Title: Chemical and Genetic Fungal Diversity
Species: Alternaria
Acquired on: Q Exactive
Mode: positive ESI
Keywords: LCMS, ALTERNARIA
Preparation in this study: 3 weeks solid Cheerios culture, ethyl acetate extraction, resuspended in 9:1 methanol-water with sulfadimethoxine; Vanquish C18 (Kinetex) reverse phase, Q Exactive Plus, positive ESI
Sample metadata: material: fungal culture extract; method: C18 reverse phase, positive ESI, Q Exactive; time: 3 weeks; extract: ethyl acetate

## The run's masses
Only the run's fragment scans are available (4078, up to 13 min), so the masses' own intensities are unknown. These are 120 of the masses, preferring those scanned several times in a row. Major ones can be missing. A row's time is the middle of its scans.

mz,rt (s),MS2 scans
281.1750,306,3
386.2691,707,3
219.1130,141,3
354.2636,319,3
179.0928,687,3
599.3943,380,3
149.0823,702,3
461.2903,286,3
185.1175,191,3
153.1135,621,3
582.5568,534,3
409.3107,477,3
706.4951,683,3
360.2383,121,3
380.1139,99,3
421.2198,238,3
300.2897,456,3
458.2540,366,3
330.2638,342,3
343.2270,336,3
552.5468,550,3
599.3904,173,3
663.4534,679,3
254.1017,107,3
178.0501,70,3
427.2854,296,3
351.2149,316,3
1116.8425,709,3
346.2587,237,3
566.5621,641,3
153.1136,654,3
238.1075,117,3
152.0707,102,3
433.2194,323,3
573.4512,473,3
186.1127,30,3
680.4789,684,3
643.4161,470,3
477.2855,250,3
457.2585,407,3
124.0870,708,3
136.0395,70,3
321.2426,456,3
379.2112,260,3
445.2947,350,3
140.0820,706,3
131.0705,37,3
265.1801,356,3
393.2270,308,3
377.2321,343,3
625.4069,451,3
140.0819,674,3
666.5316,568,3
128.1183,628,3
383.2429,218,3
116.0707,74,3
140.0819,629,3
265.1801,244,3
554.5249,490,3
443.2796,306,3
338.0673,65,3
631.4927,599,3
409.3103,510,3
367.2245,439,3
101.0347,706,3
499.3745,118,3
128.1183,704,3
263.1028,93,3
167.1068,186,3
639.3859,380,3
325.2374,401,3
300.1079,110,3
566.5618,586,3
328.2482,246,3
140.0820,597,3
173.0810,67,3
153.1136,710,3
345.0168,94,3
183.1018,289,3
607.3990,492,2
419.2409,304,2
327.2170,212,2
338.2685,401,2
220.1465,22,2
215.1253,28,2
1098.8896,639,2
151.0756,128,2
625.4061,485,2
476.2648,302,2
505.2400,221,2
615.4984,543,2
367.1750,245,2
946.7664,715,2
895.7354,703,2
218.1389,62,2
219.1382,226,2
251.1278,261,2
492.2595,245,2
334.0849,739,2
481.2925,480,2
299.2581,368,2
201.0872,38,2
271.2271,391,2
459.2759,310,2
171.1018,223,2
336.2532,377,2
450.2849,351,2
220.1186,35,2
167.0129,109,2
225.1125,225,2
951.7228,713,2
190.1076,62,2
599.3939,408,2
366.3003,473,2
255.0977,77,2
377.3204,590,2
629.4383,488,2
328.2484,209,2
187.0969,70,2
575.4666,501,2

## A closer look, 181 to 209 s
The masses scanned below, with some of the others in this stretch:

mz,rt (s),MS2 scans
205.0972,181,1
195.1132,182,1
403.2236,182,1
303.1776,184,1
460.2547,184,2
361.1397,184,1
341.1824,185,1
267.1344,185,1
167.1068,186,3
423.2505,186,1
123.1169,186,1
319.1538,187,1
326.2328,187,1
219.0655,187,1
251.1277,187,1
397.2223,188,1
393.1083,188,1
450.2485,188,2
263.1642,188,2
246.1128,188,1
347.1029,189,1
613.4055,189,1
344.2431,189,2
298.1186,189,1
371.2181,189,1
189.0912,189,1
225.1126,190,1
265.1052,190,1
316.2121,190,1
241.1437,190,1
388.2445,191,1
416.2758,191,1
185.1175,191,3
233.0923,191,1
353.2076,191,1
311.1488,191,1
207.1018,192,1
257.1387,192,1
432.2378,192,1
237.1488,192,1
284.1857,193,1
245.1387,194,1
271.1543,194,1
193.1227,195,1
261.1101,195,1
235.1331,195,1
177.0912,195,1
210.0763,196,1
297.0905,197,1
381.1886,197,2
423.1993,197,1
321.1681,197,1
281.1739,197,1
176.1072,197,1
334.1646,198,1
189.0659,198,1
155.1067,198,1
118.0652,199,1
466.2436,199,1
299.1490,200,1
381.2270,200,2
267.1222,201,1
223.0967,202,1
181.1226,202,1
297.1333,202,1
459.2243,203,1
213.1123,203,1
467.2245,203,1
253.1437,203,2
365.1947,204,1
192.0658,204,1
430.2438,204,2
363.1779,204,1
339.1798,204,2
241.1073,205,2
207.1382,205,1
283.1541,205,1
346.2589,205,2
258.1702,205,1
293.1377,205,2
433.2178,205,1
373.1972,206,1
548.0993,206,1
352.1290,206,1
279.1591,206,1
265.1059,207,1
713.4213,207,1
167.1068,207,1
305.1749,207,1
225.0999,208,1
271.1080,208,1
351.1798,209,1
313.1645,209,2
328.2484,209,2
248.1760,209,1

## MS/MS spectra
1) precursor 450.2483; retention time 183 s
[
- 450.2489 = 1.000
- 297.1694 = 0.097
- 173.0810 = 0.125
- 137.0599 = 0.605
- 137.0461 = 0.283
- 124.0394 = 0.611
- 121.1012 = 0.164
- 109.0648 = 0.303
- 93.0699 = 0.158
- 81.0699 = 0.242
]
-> Best ion formula, uncertain: C24H36NO7+.
Peak assignments: 81.0699 C6H9+; 93.0699 C7H9+; 109.0648 C7H9O+; 124.0394 C6H6NO2+; 137.0599 C8H9O2+; 173.0810 C8H13O4+; 297.1694 C16H25O5+ (C8H11NO2 lost); 450.2489 C24H36NO7+ precursor

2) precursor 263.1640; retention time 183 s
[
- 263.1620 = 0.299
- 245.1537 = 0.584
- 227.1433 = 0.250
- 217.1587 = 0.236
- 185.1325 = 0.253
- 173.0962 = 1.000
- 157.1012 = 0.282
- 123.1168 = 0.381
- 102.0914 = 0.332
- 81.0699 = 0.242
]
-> Composition C16H23O3+; not identified further.
Peak assignments: 81.0699 C6H9+ (C10H14O3 lost); 123.1168 C9H15+ (C7H8O3 lost); 157.1012 C12H13+ (C4H10O3 lost); 173.0962 C12H13O+ (C4H10O2 lost); 185.1325 C14H17+ (C2H6O3 lost); 217.1587 C15H21O+ (CH2O2 lost); 227.1433 C16H19O+ (2 H2O lost); 245.1537 C16H21O2+ (H2O lost); 263.1620 C16H23O3+ precursor

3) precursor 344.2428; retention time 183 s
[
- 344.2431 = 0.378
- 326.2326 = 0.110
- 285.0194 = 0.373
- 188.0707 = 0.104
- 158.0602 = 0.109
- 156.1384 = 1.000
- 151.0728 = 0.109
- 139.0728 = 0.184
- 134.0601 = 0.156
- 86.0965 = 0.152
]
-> Best ion formula, uncertain: C18H34NO5+. A better scan would help confirm this.
Peak assignments: 86.0965 C5H12N+; 134.0601 C8H8NO+; 156.1384 C9H18NO+ (C9H16O4 lost); 158.0602 C10H8NO+; 326.2326 C18H32NO4+ (H2O lost); 344.2431 C18H34NO5+ precursor

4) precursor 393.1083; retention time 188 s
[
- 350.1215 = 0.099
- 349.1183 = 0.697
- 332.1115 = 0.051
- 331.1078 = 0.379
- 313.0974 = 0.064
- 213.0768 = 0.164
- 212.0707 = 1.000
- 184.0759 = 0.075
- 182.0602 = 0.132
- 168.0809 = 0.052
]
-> Best ion formula, uncertain: C21H17N2O6+.
Peak assignments: 168.0809 C12H10N+; 182.0602 C12H8NO+; 184.0759 C12H10NO+; 212.0707 C13H10NO2+ (C8H7NO4 lost); 313.0974 C20H13N2O2+ (CH4O4 lost); 331.1078 C20H15N2O3+ (CH2O3 lost); 349.1183 C20H17N2O4+ (CO2 lost)

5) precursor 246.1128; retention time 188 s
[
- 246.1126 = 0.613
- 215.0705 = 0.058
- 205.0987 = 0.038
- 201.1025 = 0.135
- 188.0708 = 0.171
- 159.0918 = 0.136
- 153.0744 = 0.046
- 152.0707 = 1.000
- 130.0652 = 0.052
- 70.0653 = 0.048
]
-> Best ion formula, uncertain: C14H16NO3+. A better scan would help confirm this.
Peak assignments: 70.0653 C4H8N+ (C10H8O3 lost); 130.0652 C9H8N+ (C5H8O3 lost); 152.0707 C8H10NO2+ (C6H6O lost); 188.0708 C11H10NO2+ (C3H6O lost); 215.0705 C13H11O3+ (CH5N lost); 246.1126 C14H16NO3+ precursor

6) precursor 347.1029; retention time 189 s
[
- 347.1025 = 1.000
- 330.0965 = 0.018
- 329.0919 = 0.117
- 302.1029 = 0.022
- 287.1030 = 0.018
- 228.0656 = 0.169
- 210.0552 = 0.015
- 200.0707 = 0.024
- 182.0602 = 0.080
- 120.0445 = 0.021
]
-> Composition C20H15N2O4+; not identified further.
Peak assignments: 120.0445 C7H6NO+; 182.0602 C12H8NO+ (C8H7NO3 lost); 200.0707 C12H10NO2+ (C8H5NO2 lost); 210.0552 C13H8NO2+ (C7H7NO2 lost); 228.0656 C13H10NO3+ (C7H5NO lost); 329.0919 C20H13N2O3+ (H2O lost); 347.1025 C20H15N2O4+ precursor

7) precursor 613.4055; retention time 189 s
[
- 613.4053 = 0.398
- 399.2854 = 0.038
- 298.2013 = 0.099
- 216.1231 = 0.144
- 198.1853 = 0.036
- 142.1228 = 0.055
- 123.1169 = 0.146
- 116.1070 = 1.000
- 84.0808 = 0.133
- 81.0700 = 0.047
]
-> C32H57N2O9+; most likely C32H56N2O9 as [M+H]+. No structure assigned.
Peak assignments: 81.0700 C6H9+; 84.0808 C5H10N+; 116.1070 C6H14NO+; 123.1169 C9H15+; 142.1228 C8H16NO+; 216.1231 C10H18NO4+; 298.2013 C16H28NO4+; 613.4053 C32H57N2O9+ precursor

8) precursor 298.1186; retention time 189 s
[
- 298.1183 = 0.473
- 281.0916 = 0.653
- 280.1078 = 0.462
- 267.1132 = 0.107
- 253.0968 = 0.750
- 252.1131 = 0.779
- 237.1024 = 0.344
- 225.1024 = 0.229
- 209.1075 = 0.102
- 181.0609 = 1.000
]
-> Composition C16H16N3O3+; not identified further.
Peak assignments: 181.0609 C8H9N2O3+ (C8H7N lost); 209.1075 C14H13N2+ (C2H3NO3 lost); 225.1024 C14H13N2O+ (C2H3NO2 lost); 237.1024 C15H13N2O+ (CH3NO2 lost); 252.1131 C15H14N3O+ (CH2O2 lost); 253.0968 C15H13N2O2+ (CH3NO lost); 280.1078 C16H14N3O2+ (H2O lost); 281.0916 C16H13N2O3+ (NH3 lost); 298.1183 C16H16N3O3+ precursor

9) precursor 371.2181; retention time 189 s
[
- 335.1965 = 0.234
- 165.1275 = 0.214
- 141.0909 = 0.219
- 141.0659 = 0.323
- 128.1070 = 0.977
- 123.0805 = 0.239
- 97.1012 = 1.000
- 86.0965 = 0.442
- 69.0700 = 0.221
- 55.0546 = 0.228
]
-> Formula candidates: C18H31N2O6+ 0.57. The first would be C18H30N2O6 as [M+H]+. Under C18H31N2O6+: peaks explained: 335.1965 C18H27N2O4+, 165.1275 C11H17O+, 141.0909 C8H13O2+, 141.0659 C6H9N2O2+, 128.1070 C7H14NO+, 123.0805 C8H11O+, 97.1012 C7H13+, 86.0965 C5H12N+, 69.0700 C5H9+, 55.0546 C4H7+. Mass differences fit 2 H2O to 335.1965.

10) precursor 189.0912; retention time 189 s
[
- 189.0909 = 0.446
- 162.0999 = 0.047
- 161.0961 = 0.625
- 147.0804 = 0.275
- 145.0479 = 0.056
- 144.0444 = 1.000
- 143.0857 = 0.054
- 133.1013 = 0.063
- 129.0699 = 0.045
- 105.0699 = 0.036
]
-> C12H13O2+; most likely C12H12O2 as [M+H]+. No structure assigned.

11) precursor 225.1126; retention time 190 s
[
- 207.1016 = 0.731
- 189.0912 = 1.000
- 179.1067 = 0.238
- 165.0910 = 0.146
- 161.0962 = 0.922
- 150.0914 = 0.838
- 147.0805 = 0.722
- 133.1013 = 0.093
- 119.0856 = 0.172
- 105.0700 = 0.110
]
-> C12H17O4+; most likely C12H16O4 as [M+H]+. No structure assigned.
Peak assignments: 105.0700 C8H9+ (C4H8O4 lost); 119.0856 C9H11+ (C3H6O4 lost); 147.0805 C10H11O+ (C2H6O3 lost); 161.0962 C11H13O+ (CH2O2 + H2O lost); 165.0910 C10H13O2+ (C2H4O2 lost); 179.1067 C11H15O2+ (CH2O2 lost); 189.0912 C12H13O2+ (2 H2O lost); 207.1016 C12H15O3+ (H2O lost)

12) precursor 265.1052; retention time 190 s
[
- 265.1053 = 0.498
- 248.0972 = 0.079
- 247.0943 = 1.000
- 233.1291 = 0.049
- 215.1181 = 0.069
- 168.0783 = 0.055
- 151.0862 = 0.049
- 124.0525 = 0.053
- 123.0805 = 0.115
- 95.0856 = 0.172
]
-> Composition C12H18NaO5+; not identified further. Another ion of the same compound would help confirm this.
Peak assignments: 95.0856 C7H11+ (C5H7NaO5 lost); 123.0805 C8H11O+ (C4H7NaO4 lost); 247.0943 C12H16NaO4+ (H2O lost); 265.1053 C12H18NaO5+ precursor

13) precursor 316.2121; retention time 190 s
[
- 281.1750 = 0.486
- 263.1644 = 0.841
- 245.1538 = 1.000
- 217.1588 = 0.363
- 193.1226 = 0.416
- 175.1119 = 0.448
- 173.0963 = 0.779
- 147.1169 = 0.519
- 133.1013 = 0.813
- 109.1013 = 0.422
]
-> Composition C16H30NO5+; not identified further.
Peak assignments: 109.1013 C8H13+; 147.1169 C11H15+; 173.0963 C12H13O+; 217.1588 C15H21O+; 245.1538 C16H21O2+; 263.1644 C16H23O3+ (2 H2O + NH3 lost); 281.1750 C16H25O4+ (H2O + NH3 lost)

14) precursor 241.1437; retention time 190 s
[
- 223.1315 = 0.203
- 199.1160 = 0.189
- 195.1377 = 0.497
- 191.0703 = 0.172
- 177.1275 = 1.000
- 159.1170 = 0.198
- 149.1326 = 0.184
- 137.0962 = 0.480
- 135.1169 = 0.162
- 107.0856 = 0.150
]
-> C13H21O4+; most likely C13H20O4 as [M+H]+. No structure assigned.
Peak assignments: 107.0856 C8H11+ (C5H10O4 lost); 135.1169 C10H15+ (C3H6O4 lost); 137.0962 C9H13O+ (C4H8O3 lost); 149.1326 C11H17+ (C2H4O4 lost); 159.1170 C12H15+; 177.1275 C12H17O+ (CH2O2 + H2O lost); 195.1377 C12H19O2+ (CH2O2 lost)

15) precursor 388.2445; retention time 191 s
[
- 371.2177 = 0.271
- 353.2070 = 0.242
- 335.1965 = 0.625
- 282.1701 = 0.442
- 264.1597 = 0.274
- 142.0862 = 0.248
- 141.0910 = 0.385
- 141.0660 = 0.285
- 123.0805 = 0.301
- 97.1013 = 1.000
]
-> C18H34N3O6+; most likely C18H30N2O6 as [M+NH4]+. No structure assigned.
Peak assignments: 97.1013 C7H13+; 123.0805 C8H11O+; 141.0660 C6H9N2O2+; 141.0910 C8H13O2+; 142.0862 C7H12NO2+; 264.1597 C15H22NO3+; 282.1701 C15H24NO4+ (C3H10N2O2 lost); 335.1965 C18H27N2O4+ (2 H2O + NH3 lost); 353.2070 C18H29N2O5+ (H2O + NH3 lost); 371.2177 C18H31N2O6+ (NH3 lost)

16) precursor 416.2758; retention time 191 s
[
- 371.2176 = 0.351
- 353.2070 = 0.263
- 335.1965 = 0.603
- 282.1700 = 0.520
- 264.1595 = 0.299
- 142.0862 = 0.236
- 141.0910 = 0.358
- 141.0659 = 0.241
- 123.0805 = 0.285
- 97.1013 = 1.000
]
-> Formula candidates: C20H38N3O6+ 0.53. The first would be C20H37N3O6 as [M+H]+. Under C20H38N3O6+: peaks explained: 371.2176 C18H31N2O6+, 353.2070 C18H29N2O5+, 335.1965 C18H27N2O4+, 282.1700 C15H24NO4+, 142.0862 C7H12NO2+, 141.0910 C8H13O2+, 141.0659 C6H9N2O2+, 123.0805 C8H11O+, 97.1013 C7H13+. Mass differences fit C2H7N to 371.2176.

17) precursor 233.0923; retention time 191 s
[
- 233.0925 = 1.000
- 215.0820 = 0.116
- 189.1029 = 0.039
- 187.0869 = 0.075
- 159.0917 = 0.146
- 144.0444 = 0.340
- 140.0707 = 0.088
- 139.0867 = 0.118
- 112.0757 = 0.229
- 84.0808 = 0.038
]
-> C12H13N2O3+; most likely C12H12N2O3 as [M+H]+. No structure assigned.
Peak assignments: 112.0757 C6H10NO+ (C6H3NO2 lost); 140.0707 C7H10NO2+ (C5H3NO lost); 144.0444 C9H6NO+ (C3H7NO2 lost); 159.0917 C10H11N2+ (C2H2O3 lost); 187.0869 C11H11N2O+ (CH2O2 lost); 189.1029 C11H13N2O+ (CO2 lost); 215.0820 C12H11N2O2+ (H2O lost); 233.0925 C12H13N2O3+ precursor

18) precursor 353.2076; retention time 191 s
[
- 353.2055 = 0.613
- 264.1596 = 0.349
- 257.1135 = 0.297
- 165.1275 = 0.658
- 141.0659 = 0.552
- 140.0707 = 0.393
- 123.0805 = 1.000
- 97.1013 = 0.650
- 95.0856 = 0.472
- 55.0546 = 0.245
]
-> Comes out with scan 15, and the two masses fit one molecule, C18H30N2O6, as [M+NH4]+ there and [M+H-H2O]+ here. So this ion is probably C18H29N2O5+.
Peak assignments: 55.0546 C4H7+; 95.0856 C7H11+; 97.1013 C7H13+; 123.0805 C8H11O+; 140.0707 C7H10NO2+; 141.0659 C6H9N2O2+; 165.1275 C11H17O+ (C7H12N2O4 lost); 257.1135 C11H17N2O5+ (C7H12 lost); 264.1596 C15H22NO3+ (C3H7NO2 lost); 353.2055 C18H29N2O5+ precursor

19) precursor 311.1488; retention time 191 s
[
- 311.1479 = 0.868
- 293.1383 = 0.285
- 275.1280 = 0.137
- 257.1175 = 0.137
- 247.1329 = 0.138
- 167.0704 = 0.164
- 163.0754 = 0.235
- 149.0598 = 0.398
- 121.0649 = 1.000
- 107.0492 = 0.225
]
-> C16H23O6+; most likely C16H22O6 as [M+H]+. No structure assigned.
Peak assignments: 107.0492 C7H7O+; 121.0649 C8H9O+ (C8H14O5 lost); 149.0598 C9H9O2+ (C7H14O4 lost); 163.0754 C10H11O2+ (C6H12O4 lost); 167.0704 C9H11O3+ (C7H12O3 lost); 247.1329 C15H19O3+ (CH2O2 + H2O lost); 257.1175 C16H17O3+ (3 H2O lost); 275.1280 C16H19O4+ (2 H2O lost); 293.1383 C16H21O5+ (H2O lost); 311.1479 C16H23O6+ precursor
Structure candidates for C16H22O6 [M+H]+, most likely first: tetranor-PGJM, O=C(O)CCCCC(=O)CCC1C(=O)C=CC1CCC(=O)O: 7%; tetranor-PGDM lactone, O=C(O)CCCCC(=O)CCC1C(=O)CC2OC(=O)CCC21: 6%; O=C(O)CCCCC(=O)CCC1C=CC(=O)C1CCC(=O)O: 5%; other: 82%

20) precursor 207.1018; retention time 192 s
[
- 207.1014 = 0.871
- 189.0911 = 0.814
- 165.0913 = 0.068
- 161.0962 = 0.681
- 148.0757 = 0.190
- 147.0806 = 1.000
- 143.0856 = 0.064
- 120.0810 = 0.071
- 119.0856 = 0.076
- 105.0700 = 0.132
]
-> Appears at about the same time as scan 11, and the two masses fit one molecule, C12H16O4, as [M+H]+ there and [M+H-H2O]+ here. That would make the ion C12H15O3+.
Peak assignments: 105.0700 C8H9+ (C4H6O3 lost); 119.0856 C9H11+ (C3H4O3 lost); 143.0856 C11H11+ (CH2O2 + H2O lost); 147.0806 C10H11O+ (C2H4O2 lost); 161.0962 C11H13O+ (CH2O2 lost); 165.0913 C10H13O2+ (C2H2O lost); 189.0911 C12H13O2+ (H2O lost); 207.1014 C12H15O3+ precursor

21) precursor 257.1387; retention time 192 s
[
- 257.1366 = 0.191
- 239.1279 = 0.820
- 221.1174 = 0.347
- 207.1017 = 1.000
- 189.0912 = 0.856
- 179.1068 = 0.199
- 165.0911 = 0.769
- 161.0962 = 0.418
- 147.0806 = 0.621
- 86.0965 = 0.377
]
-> Mass differences fit H2O to 239.1279, 2 H2O to 221.1174. Small ions: 86.0965 C5H12N+. Commonly read as 86.0965 (leucine or isoleucine immonium), though other structures fit.

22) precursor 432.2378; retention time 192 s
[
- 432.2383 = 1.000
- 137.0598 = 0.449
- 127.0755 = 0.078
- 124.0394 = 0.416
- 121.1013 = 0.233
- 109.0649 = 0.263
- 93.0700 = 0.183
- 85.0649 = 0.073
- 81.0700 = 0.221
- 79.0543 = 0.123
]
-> Best ion formula, uncertain: C24H34NO6+. Another ion of the same compound would help confirm this.
Peak assignments: 79.0543 C6H7+; 81.0700 C6H9+; 85.0649 C5H9O+; 93.0700 C7H9+; 109.0649 C7H9O+; 124.0394 C6H6NO2+; 127.0755 C7H11O2+; 137.0598 C8H9O2+; 432.2383 C24H34NO6+ precursor

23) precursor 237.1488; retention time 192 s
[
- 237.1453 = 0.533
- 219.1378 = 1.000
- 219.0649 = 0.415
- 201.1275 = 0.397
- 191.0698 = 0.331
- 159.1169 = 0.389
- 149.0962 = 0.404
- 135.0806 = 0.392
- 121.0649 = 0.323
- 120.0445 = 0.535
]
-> Mass differences fit H2O to 219.1378, 2 H2O to 201.1275. Small ions: 159.1169 C12H15+, 149.0962 C10H13O+, 135.0806 C9H11O+, 121.0649 C8H9O+.

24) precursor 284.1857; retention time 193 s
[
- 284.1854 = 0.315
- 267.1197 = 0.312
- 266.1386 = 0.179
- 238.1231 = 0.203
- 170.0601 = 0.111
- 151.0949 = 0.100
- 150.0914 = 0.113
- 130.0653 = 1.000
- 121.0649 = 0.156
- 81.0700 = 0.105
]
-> Best ion formula, uncertain: C15H26NO4+.
Peak assignments: 81.0700 C6H9+; 121.0649 C8H9O+ (C7H17NO3 lost); 130.0653 C9H8N+; 150.0914 C9H12NO+ (C6H14O3 lost); 284.1854 C15H26NO4+ precursor

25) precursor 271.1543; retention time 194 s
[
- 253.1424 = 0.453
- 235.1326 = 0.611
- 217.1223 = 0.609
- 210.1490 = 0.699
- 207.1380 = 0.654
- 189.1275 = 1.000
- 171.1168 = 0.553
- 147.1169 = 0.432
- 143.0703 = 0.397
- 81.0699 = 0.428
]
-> Mass differences fit 2 H2O to 235.1326, 3 H2O to 217.1223, CH2O2 + H2O to 207.1380. Small ions: 147.1169 C11H15+, 143.0703 C7H11O3+, 81.0699 C6H9+.

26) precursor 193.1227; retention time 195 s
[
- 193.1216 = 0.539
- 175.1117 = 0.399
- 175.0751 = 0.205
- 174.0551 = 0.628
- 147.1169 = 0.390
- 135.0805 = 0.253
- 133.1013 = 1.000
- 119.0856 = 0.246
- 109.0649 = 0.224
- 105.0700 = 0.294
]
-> [M+H-H2O]+ of C12H18O3; probably Jasmonic acid, CCC=CCC1C(=O)CCC1CC(=O)O or a near isomer.
Peak assignments: 105.0700 C8H9+ (C4H8O2 lost); 109.0649 C7H9O+ (C5H8O lost); 119.0856 C9H11+ (C3H6O2 lost); 135.0805 C9H11O+ (C3H6O lost); 147.1169 C11H15+ (CH2O2 lost); 175.1117 C12H15O+ (H2O lost); 193.1216 C12H17O2+ precursor
Structure candidates for C12H18O3 [M+H-H2O]+, most likely first: Jasmonic acid, CCC=CCC1C(=O)CCC1CC(=O)O: 27%; other: 73%

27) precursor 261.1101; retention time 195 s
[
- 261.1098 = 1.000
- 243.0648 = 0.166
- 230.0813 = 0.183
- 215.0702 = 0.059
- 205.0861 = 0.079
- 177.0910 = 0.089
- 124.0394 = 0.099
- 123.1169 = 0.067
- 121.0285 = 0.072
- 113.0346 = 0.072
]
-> Small ions: 124.0394 C6H6NO2+, 123.1169 C9H15+, 113.0346 C4H5N2O2+.

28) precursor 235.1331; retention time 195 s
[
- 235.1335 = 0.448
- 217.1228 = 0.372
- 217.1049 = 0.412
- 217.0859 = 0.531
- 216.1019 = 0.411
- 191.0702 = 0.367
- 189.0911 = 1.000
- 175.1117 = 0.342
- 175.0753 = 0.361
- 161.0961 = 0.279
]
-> C14H19O3+; most likely C14H18O3 as [M+H]+. No structure assigned.
Peak assignments: 161.0961 C11H13O+ (C3H6O2 lost); 175.0753 C11H11O2+ (C3H8O lost); 175.1117 C12H15O+ (C2H4O2 lost); 189.0911 C12H13O2+ (C2H6O lost); 191.0702 C11H11O3+ (C3H8 lost); 217.1228 C14H17O2+ (H2O lost); 235.1335 C14H19O3+ precursor

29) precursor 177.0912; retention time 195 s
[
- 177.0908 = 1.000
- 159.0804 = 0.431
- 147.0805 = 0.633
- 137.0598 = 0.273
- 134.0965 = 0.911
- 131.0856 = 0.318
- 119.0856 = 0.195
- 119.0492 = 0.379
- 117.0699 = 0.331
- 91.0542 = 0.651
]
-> Composition C11H13O2+; not identified further.
Peak assignments: 91.0542 C7H7+ (C4H6O2 lost); 117.0699 C9H9+ (C2H4O2 lost); 119.0492 C8H7O+ (C3H6O lost); 119.0856 C9H11+ (C2H2O2 lost); 131.0856 C10H11+ (CH2O2 lost); 137.0598 C8H9O2+ (C3H4 lost); 147.0805 C10H11O+ (CH2O lost); 159.0804 C11H11O+ (H2O lost); 177.0908 C11H13O2+ precursor

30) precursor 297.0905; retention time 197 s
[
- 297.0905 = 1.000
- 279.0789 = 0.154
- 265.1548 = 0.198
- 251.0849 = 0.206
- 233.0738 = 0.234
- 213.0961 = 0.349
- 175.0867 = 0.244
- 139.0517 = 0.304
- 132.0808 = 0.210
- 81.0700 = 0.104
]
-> Best ion formula, uncertain: C13H17N2O4S+. The call may need more than this one scan.
Peak assignments: 81.0700 C6H9+; 132.0808 C9H10N+ (C4H7NO4S lost); 175.0867 C10H11N2O+ (C3H6O3S lost); 233.0738 C12H13N2OS+ (CH2O2 + H2O lost); 251.0849 C12H15N2O2S+ (CH2O2 lost); 297.0905 C13H17N2O4S+ precursor
Structure candidates for C13H16N2O4S [M+H]+, most likely first: O=C(Cc1ccccc1)NCC(=O)NC(CS)C(=O)O (in silico): 10%; other: 90%

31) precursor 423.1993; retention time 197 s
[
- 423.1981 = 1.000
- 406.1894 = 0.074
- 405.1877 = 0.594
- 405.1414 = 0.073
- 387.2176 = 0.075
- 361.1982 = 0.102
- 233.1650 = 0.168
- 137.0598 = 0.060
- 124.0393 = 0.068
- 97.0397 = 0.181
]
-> Best ion formula, uncertain: C20H32NaO8+.
Peak assignments: 137.0598 C8H9O2+; 361.1982 C19H30NaO5+ (CH2O3 lost); 405.1877 C20H30NaO7+ (H2O lost); 423.1981 C20H32NaO8+ precursor

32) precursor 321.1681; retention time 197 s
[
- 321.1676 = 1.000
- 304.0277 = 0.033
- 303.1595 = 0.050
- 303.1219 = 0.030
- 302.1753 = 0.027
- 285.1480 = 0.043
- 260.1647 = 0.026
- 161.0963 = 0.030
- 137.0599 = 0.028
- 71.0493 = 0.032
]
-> Best ion formula, uncertain: C16H26NaO5+. Another ion of the same compound would help confirm this.
Peak assignments: 71.0493 C4H7O+; 137.0599 C8H9O2+ (C8H17NaO3 lost); 161.0963 C11H13O+; 321.1676 C16H26NaO5+ precursor

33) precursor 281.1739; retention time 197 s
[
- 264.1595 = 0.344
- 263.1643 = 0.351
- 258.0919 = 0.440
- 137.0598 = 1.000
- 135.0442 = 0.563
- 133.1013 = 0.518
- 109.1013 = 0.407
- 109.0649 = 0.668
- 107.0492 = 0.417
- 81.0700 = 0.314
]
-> Mass differences fit H2O to 263.1643. Small ions: 137.0598 C8H9O2+, 109.1013 C8H13+, 109.0649 C7H9O+, 107.0492 C7H7O+, 81.0700 C6H9+.

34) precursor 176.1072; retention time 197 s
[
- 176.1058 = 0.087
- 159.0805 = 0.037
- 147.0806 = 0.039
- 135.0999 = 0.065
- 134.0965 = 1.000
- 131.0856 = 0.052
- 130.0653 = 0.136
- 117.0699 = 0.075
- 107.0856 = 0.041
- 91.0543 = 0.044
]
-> Composition C11H14NO+; not identified further.
Peak assignments: 91.0543 C7H7+ (C4H7NO lost); 107.0856 C8H11+ (C3H3NO lost); 117.0699 C9H9+ (C2H5NO lost); 130.0653 C9H8N+ (C2H6O lost); 131.0856 C10H11+ (CH3NO lost); 134.0965 C9H12N+ (C2H2O lost); 176.1058 C11H14NO+ precursor

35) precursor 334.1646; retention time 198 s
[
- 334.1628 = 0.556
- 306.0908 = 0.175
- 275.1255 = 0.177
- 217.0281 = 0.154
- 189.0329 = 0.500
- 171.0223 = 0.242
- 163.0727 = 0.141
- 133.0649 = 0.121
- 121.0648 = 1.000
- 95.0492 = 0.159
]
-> Formula candidates: C18H24NO5+ 0.68. Under C18H24NO5+: peaks explained: 133.0649 C9H9O+, 121.0648 C8H9O+, 95.0492 C6H7O+.

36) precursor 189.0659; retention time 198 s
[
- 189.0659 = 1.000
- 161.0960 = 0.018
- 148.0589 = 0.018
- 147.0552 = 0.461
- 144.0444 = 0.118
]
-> C10H9N2O2+; most likely C10H8N2O2 as [M+H]+. No structure assigned.
Peak assignments: 144.0444 C9H6NO+ (CH3NO lost); 147.0552 C8H7N2O+ (C2H2O lost); 189.0659 C10H9N2O2+ precursor

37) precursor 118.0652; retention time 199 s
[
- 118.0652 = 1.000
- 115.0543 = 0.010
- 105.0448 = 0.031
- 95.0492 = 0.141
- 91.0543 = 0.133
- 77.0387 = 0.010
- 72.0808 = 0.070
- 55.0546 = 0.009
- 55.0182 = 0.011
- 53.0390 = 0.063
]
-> Composition C8H8N+; not identified further.

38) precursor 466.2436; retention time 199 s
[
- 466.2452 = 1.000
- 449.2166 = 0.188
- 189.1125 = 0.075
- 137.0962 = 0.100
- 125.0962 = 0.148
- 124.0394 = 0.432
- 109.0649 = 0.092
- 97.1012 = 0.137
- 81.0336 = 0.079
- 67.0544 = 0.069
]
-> Best ion formula, uncertain: C24H36NO8+.
Peak assignments: 67.0544 C5H7+; 81.0336 C5H5O+; 97.1012 C7H13+; 109.0649 C7H9O+; 124.0394 C6H6NO2+; 125.0962 C8H13O+; 137.0962 C9H13O+; 189.1125 C9H17O4+; 449.2166 C24H33O8+ (NH3 lost); 466.2452 C24H36NO8+ precursor

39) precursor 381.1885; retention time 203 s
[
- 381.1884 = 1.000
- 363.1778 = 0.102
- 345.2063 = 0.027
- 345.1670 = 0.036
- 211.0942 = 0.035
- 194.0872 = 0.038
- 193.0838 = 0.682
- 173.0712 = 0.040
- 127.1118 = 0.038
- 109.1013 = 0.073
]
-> C18H30NaO7+; most likely C18H30O7 as [M+Na]+. No structure assigned.
Peak assignments: 109.1013 C8H13+; 127.1118 C8H15O+; 193.0838 C9H14NaO3+ (C9H16O4 lost); 211.0942 C9H16NaO4+ (C9H14O3 lost); 363.1778 C18H28NaO6+ (H2O lost); 381.1884 C18H30NaO7+ precursor
Structure candidates for C18H30O7 [M+Na]+, most likely first: CC(=CC(=O)O)C=C(C)CC(C)(O)CCCCC(O)C(CO)C(=O)O: 6%; O=C(O)CCCCC=CCC(O)C(O)C(=O)CCCCCCC(=O)O (in silico): 4%; other: 90%

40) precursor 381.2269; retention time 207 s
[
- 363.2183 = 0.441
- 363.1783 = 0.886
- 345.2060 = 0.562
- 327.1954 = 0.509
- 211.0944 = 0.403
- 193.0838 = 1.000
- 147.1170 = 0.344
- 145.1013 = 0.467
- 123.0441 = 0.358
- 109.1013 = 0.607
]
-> Best ion formula, uncertain: C21H33O6+.
Peak assignments: 109.1013 C8H13+; 123.0441 C7H7O2+; 145.1013 C11H13+; 147.1170 C11H15+; 327.1954 C21H27O3+ (3 H2O lost); 345.2060 C21H29O4+ (2 H2O lost)
Structure candidates for C21H32O6 [M+H]+, most likely first: CC12CCC(O)CC1CCC1C2C(=O)CC2(C)C1CCC2(O)C(O)C(=O)O: 14%; other: 86%

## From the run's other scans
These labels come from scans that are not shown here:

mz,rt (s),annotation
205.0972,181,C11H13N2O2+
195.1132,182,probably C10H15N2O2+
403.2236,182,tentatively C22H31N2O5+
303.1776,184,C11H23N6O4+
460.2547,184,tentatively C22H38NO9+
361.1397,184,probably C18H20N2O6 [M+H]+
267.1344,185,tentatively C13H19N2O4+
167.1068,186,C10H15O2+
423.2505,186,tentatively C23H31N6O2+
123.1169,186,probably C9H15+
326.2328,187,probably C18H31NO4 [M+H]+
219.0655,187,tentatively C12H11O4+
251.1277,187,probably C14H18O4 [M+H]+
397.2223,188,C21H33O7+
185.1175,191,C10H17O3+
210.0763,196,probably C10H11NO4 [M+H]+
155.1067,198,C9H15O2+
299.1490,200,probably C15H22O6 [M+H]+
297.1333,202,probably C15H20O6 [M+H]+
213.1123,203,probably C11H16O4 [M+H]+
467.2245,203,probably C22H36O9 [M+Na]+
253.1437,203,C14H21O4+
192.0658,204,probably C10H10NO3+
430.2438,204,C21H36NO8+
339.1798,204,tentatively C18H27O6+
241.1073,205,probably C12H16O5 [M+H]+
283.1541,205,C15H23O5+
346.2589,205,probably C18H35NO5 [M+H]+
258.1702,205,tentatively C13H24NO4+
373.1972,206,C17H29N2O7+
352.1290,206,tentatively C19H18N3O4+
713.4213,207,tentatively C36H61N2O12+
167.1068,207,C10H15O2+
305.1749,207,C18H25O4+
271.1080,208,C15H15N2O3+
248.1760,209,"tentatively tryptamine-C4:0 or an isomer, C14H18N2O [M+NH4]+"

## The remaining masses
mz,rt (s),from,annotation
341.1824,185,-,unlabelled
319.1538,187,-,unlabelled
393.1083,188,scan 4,tentatively C21H17N2O6+
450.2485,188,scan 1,tentatively C24H36NO7+
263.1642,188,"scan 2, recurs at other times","C16H23O3+ (perhaps background, or a peak's tail)"
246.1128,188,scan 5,tentatively C14H16NO3+
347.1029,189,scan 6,C20H15N2O4+
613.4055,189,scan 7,probably C32H56N2O9 [M+H]+
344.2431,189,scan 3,tentatively C18H34NO5+
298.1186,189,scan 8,C16H16N3O3+
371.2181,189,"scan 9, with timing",probably [M+H]+ of the molecule that gives 388.2445 (C18H30N2O6)
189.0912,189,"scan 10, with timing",probably [M+H-2H2O]+ of the molecule that gives 225.1126 (C12H16O4)
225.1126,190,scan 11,probably C12H16O4 [M+H]+
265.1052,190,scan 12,probably C12H18NaO5+
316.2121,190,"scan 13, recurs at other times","C16H30NO5+ (perhaps background, or a peak's tail)"
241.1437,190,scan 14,probably C13H20O4 [M+H]+
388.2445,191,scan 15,probably C18H30N2O6 [M+NH4]+
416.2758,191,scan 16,unlabelled
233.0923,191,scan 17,probably C12H12N2O3 [M+H]+
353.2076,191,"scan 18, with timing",probably [M+H-H2O]+ of the molecule that gives 388.2445 (C18H30N2O6)
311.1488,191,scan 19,probably C16H22O6 [M+H]+
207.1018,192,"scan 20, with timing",probably [M+H-H2O]+ of the molecule that gives 225.1126 (C12H16O4)
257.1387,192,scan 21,unlabelled
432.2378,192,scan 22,tentatively C24H34NO6+
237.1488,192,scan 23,unlabelled
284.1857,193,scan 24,tentatively C15H26NO4+
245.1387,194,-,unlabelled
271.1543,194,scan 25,unlabelled
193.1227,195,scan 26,"likely Jasmonic acid or an isomer, C12H18O3 [M+H-H2O]+"
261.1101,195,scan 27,unlabelled
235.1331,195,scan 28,probably C14H18O3 [M+H]+
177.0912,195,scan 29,C11H13O2+
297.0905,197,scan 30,tentatively C13H17N2O4S+
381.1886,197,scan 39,probably C18H30O7 [M+Na]+
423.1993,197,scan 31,tentatively C20H32NaO8+
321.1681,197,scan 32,tentatively C16H26NaO5+
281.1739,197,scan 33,unlabelled
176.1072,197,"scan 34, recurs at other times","C11H14NO+ (perhaps background, or a peak's tail)"
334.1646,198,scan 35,unlabelled
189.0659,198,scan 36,probably C10H8N2O2 [M+H]+
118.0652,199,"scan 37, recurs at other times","probably C8H8N+ (perhaps background, or a peak's tail)"
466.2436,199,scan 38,tentatively C24H36NO8+
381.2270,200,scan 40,tentatively C21H33O6+
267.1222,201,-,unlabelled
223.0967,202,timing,probably [M+H-H2O]+ of the molecule that gives 241.1073 (C12H16O5)
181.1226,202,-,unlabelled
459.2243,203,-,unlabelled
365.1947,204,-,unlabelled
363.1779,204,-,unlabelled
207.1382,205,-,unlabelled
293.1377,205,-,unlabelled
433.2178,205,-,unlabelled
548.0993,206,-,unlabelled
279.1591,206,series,"probably a PEG-type polymer or detergent, one of a series with steps of C2H4O"
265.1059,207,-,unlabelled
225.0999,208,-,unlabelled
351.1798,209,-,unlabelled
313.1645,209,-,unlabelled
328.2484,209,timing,probably [M+H-H2O]+ of the molecule that gives 346.2589 (C18H35NO5)

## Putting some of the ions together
- At 190 s, 3 masses probably come from one molecule, C12H16O4: 225.1126 [M+H]+, 207.1018 [M+H-H2O]+ and 189.0912 [M+H-2H2O]+.
- At 191 s, 3 masses probably come from one molecule, C18H30N2O6: 388.2445 [M+NH4]+, 371.2181 [M+H]+ and 353.2076 [M+H-H2O]+.
- At 205 s, 2 masses probably come from one molecule, C12H16O5: 241.1073 [M+H]+ and 223.0967 [M+H-H2O]+.
- At 205 s, 2 masses probably come from one molecule, C18H35NO5: 346.2589 [M+H]+ and 328.2484 [M+H-H2O]+.